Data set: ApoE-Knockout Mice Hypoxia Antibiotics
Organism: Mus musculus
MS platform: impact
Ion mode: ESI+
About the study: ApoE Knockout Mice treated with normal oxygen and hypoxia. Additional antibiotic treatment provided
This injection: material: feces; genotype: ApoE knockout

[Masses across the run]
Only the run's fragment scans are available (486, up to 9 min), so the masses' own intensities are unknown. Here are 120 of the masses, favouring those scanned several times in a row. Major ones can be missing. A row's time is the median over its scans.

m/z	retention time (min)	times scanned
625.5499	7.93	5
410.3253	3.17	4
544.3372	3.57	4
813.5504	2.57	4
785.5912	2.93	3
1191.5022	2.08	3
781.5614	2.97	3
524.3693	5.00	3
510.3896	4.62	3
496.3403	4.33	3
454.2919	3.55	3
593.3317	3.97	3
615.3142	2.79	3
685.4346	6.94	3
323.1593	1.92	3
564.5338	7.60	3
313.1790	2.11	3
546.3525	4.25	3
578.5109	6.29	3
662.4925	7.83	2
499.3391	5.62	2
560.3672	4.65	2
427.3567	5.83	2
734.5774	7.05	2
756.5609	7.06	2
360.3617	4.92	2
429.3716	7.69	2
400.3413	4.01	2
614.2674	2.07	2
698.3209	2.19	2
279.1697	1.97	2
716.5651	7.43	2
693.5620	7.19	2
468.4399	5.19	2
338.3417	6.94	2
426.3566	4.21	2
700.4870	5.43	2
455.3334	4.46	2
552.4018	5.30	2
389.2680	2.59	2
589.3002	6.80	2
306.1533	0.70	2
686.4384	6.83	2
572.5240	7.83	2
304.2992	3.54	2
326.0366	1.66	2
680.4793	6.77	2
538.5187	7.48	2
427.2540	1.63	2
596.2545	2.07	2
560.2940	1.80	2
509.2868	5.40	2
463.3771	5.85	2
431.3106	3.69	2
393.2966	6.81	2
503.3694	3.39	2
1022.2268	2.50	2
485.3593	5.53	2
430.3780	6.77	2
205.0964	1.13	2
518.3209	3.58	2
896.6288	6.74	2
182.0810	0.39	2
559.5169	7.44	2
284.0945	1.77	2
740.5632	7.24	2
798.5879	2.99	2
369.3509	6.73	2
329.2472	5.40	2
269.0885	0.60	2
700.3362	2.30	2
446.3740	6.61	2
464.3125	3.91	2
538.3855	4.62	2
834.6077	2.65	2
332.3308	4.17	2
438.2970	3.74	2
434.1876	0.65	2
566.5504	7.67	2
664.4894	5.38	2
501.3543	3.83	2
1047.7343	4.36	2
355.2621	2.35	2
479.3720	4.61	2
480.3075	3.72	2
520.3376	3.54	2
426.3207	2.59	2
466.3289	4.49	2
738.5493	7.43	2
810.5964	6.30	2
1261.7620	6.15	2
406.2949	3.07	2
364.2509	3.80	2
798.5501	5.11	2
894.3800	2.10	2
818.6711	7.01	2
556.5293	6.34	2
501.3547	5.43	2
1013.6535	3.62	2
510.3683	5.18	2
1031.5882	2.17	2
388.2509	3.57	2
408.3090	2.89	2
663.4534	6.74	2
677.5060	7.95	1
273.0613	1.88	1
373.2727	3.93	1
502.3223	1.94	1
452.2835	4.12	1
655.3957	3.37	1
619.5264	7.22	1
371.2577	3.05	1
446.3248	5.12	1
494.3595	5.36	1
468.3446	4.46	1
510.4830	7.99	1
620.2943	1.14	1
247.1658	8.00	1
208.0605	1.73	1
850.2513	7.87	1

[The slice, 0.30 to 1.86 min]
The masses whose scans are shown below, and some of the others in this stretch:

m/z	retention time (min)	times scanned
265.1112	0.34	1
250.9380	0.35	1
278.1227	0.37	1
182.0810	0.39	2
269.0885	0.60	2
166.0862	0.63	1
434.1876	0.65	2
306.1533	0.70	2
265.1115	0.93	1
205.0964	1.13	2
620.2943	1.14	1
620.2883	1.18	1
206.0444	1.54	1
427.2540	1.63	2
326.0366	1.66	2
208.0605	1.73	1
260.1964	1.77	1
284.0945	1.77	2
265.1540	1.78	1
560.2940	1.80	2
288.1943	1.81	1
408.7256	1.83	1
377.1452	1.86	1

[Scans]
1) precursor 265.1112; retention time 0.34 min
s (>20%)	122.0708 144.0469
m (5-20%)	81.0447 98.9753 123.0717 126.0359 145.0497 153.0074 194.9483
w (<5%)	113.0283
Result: The ion is C12H17N4OS+. Class: Diazines. A better scan would help confirm this.

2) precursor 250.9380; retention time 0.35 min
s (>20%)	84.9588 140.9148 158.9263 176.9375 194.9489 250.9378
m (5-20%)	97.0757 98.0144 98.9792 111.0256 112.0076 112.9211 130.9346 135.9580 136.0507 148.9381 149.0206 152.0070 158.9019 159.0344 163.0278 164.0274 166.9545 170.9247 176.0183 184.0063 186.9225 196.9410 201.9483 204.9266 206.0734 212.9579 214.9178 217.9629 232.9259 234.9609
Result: Likely inorganic or metal-containing ion.

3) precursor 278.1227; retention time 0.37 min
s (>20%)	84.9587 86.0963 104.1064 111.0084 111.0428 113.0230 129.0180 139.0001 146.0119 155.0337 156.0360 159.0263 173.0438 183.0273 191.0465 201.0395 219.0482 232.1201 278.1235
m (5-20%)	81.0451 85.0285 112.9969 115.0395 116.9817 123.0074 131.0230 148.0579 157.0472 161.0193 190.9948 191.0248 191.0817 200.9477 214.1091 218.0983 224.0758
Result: Neutral losses: C3H9N to 219.0482. By mass alone: 129.0180 C5H5O4+, 113.0230 C5H5O3+, 104.1064 C5H14NO+, 86.0963 C5H12N+, 85.0285 C4H5O2+.

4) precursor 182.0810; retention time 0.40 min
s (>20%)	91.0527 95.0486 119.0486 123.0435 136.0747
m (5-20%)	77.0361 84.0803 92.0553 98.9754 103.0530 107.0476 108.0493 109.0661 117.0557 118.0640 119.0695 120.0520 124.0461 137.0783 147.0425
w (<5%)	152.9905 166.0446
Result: Neutral losses: CH2O2 to 136.0747, C2H5NO2 to 107.0476. Fragment formulas: 147.0425 C9H7O2+, 136.0747 C8H10NO+, 123.0435 C7H7O2+, 119.0486 C8H7O+, 95.0486 C6H7O+, 84.0803 C5H10N+. [M+H]+ of C9H11NO3, probably Tyrosine, NC(Cc1ccc(O)cc1)C(=O)O. Class: Carboxylic acids and derivatives.
Candidates for C9H11NO3 [M+H]+, with the chance of each: Tyrosine, NC(Cc1ccc(O)cc1)C(=O)O: 86% | not listed: 14%

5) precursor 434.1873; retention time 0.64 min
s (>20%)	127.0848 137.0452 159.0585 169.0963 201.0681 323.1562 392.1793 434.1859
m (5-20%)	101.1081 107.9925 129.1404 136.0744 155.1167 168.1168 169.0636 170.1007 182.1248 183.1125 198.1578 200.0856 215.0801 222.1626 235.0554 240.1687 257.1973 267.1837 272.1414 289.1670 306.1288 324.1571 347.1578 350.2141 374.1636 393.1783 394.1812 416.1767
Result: Neutral losses: H2O to 416.1767, C2H4O2 to 374.1636. Ion C17H32N5O4S2+, likely [M+H]+ of C17H31N5O4S2; structure open. A better scan would help confirm this.

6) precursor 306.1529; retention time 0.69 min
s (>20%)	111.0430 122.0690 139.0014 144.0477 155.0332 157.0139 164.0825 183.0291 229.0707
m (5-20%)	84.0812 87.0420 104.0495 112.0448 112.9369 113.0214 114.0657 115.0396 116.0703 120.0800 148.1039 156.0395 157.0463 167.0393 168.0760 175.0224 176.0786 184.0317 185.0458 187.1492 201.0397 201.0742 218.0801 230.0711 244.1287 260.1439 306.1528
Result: Ion formula probably C13H24NO7+. A better scan would help confirm this. Much of the strong signal is not assigned to this ion.

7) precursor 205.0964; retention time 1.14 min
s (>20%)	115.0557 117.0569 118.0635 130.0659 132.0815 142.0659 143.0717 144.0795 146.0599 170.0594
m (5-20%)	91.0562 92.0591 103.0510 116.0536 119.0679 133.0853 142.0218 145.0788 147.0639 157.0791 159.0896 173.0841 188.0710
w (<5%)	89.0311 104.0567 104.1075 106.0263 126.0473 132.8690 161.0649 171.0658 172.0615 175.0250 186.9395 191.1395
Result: Neutral losses: H2O + NH3 to 170.0594, CH2O2 to 159.0896. The ion is C11H13N2O2+. A better scan would help confirm this.

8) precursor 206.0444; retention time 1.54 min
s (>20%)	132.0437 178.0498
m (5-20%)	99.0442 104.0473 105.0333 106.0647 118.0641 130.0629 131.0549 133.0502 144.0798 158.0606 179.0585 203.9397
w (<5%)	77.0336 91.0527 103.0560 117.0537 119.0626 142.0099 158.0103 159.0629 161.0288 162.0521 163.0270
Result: Neutral losses: CO to 178.0498, C2H2O3 to 132.0437. Peaks explained: 178.0498 C9H8NO3+, 132.0437 C8H6NO+, 118.0641 C8H8N+, 105.0333 C7H5O+. Ion C10H8NO4+, likely [M+H]+ of C10H7NO4; structure open.
Candidates for C10H7NO4 [M+H]+, with the chance of each: xanthurenic acid, O=C(O)c1cc(O)c2cccc(O)c2n1: 9% | 6-hydroxykynurenic acid, O=C(O)c1cc(=O)c2cc(O)ccc2[nH]1: 5% | not listed: 86%

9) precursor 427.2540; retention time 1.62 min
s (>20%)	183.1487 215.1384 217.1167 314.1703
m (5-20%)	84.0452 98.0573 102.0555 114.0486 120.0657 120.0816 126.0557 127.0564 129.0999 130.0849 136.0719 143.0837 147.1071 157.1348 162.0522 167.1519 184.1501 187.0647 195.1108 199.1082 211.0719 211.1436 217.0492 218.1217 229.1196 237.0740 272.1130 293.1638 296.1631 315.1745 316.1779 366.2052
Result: Fragment formulas: 314.1703 C14H24N3O5+, 217.1167 C9H17N2O4+, 215.1384 C10H19N2O3+, 211.1436 C11H19N2O2+, 183.1487 C10H19N2O+, 130.0849 C6H12NO2+. Ion formula probably C20H35N4O6+.
Candidates for C20H34N4O6 [M+H]+, with the chance of each: CC(C)CC(N)C(=O)N1CCCC1C(=O)N1CCCC1C(=O)NC(C(=O)O)C(C)O (in silico): 9% | CCC(C)C(N)C(=O)N1CCCC1C(=O)N1CCCC1C(=O)NC(C(=O)O)C(C)O (in silico): 5% | not listed: 86%

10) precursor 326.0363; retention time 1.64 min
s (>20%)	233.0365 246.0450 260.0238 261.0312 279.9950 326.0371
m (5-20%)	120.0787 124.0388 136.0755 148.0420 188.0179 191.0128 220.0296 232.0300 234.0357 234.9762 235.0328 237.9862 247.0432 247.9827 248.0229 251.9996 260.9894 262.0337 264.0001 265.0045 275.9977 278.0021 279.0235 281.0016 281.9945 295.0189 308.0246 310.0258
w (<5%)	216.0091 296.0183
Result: Neutral losses: H2O to 308.0246. Fragments: 308.0246 C11H10N5O2S2+, 279.9950 C9H6N5O2S2+, 264.0001 C9H6N5OS2+, 251.9996 C8H6N5OS2+, 136.0755 C8H10NO+, 124.0388 C6H6NO2+. [M+H]+ of C11H11N5O3S2, probably Urothion, CSc1c(C(O)CO)sc2nc3nc(N)[nH]c(=O)c3nc12.
Candidates for C11H11N5O3S2 [M+H]+, with the chance of each: Urothion, CSc1c(C(O)CO)sc2nc3nc(N)[nH]c(=O)c3nc12: 77% | not listed: 23%

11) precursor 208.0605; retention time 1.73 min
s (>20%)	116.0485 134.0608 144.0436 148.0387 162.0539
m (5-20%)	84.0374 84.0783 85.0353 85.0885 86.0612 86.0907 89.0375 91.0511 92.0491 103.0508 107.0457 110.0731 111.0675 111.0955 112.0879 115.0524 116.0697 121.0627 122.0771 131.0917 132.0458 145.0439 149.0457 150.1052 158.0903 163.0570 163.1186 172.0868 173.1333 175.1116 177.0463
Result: Neutral losses: CH2O2 to 162.0539, C2H4O2 to 148.0387, CH2O2 + H2O to 144.0436, C2H2O3 to 134.0608. The ion is C10H10NO4+. A better scan would help confirm this.
Candidates for C10H9NO4 [M+H]+, with the chance of each: JS-1, O=C(O)C1Cc2cc(O)c(O)cc2C=N1: 7% | 2-methyl-5,6-dioxo-1,3-dihydroindole-2-carboxylic acid, CC1(C(=O)O)CC2=CC(=O)C(=O)C=C2N1: 4% | not listed: 89%

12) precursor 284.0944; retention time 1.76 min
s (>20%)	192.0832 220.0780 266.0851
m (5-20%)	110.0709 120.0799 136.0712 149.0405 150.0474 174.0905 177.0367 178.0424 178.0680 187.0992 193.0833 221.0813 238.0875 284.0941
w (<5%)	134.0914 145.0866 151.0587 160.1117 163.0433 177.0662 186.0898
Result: Neutral losses: CH2O2 + H2O to 220.0780. Fragment formulas: 220.0780 C12H14NOS+, 192.0832 C11H14NS+, 178.0680 C10H12NS+. Ion C13H18NO4S+, likely [M+H]+ of C13H17NO4S; structure open.

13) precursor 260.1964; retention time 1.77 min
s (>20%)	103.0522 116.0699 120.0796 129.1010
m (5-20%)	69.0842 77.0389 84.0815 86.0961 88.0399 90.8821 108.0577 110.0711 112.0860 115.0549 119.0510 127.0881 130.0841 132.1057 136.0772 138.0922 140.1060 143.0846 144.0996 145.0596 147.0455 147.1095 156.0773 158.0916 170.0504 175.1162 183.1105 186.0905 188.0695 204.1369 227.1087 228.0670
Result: By mass alone: 158.0916 C6H12N3O2+, 145.0596 C5H9N2O3+, 116.0699 C5H10NO2+, 112.0860 C5H10N3+, 86.0961 C5H12N+. Tentative formulas, best first: C12H26N3O3+, score 0.14.

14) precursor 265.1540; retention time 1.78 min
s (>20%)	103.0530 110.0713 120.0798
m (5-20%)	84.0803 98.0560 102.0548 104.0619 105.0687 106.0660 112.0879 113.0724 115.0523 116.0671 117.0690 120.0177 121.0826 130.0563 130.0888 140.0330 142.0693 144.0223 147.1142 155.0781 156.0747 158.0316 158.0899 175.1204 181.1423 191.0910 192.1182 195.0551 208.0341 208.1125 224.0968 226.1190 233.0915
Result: [M+H]+ of C14H20N2O3; a weak lead is Phenylalanylvaline, CC(C)C(NC(=O)C(N)Cc1ccccc1)C(=O)O or something close to it. Class: Carboxylic acids and derivatives.
Candidates for C14H20N2O3 [M+H]+, with the chance of each: Phenylalanylvaline, CC(C)C(NC(=O)C(N)Cc1ccccc1)C(=O)O: 15% | not listed: 85%

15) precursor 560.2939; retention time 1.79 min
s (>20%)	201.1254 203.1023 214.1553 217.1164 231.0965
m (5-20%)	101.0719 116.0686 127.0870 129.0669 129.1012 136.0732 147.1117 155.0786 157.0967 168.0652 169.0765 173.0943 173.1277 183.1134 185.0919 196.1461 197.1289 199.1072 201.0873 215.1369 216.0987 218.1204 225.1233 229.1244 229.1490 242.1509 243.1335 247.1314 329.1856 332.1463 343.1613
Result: Ion C24H42N5O10+, likely [M+H]+ of C24H41N5O10; structure open. Class: Polypeptides. A better scan would help confirm this.
Candidates for C24H41N5O10 [M+H]+, with the chance of each: CCC(C)C(NC(=O)C(CCC(=O)O)NC(=O)C(N)C(C)O)C(=O)N1CCCC1C(=O)NC(C(=O)O)C(C)O (in silico): 10% | CC(C)CC(NC(=O)C(CCC(=O)O)NC(=O)C(N)C(C)O)C(=O)N1CCCC1C(=O)NC(C(=O)O)C(C)O (in silico): 6% | not listed: 84%

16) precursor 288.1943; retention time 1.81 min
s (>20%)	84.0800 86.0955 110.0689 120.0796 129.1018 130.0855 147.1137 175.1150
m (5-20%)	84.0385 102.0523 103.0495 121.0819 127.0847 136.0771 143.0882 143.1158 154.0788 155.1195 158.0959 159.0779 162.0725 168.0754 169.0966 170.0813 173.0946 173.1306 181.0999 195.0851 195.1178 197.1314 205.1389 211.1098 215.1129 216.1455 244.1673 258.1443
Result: Neutral losses: C3H9NO2 to 197.1314. By mass alone: 158.0959 C11H12N+, 120.0796 C8H10N+, 86.0955 C5H12N+, 84.0800 C5H10N+.

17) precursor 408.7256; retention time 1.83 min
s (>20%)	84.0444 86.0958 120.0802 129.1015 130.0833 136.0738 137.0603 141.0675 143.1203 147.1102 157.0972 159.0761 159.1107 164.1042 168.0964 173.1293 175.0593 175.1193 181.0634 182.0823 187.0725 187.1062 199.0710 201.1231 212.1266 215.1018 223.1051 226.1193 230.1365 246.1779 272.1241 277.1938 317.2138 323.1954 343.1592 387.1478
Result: By mass alone: 120.0802 C8H10N+, 86.0958 C5H12N+, 84.0444 C4H6NO+.

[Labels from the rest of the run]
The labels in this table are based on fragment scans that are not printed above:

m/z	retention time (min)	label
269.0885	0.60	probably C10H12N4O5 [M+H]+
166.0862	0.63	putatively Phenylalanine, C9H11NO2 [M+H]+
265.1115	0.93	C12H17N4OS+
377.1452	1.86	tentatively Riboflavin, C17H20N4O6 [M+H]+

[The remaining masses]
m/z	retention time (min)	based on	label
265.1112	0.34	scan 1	probably C12H17N4OS+
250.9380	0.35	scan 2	probably an inorganic or metal-containing ion
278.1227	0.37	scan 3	unassigned
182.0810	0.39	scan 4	likely Tyrosine, C9H11NO3 [M+H]+
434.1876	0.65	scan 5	probably C17H31N5O4S2 [M+H]+
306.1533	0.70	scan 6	tentatively C13H24NO7+ (the spectrum may be mixed)
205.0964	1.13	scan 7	probably C11H13N2O2+
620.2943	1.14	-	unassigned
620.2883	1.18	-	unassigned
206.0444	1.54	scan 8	probably C10H7NO4 [M+H]+
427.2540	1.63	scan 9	tentatively C20H35N4O6+
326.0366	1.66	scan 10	likely Urothion, C11H11N5O3S2 [M+H]+
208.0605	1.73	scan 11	probably C10H10NO4+
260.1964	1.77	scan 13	unassigned
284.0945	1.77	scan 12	probably C13H17NO4S [M+H]+
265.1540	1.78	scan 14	tentatively Phenylalanylvaline or an isomer, C14H20N2O3 [M+H]+
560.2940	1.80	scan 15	probably C24H41N5O10 [M+H]+
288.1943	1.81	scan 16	unassigned
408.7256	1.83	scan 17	unassigned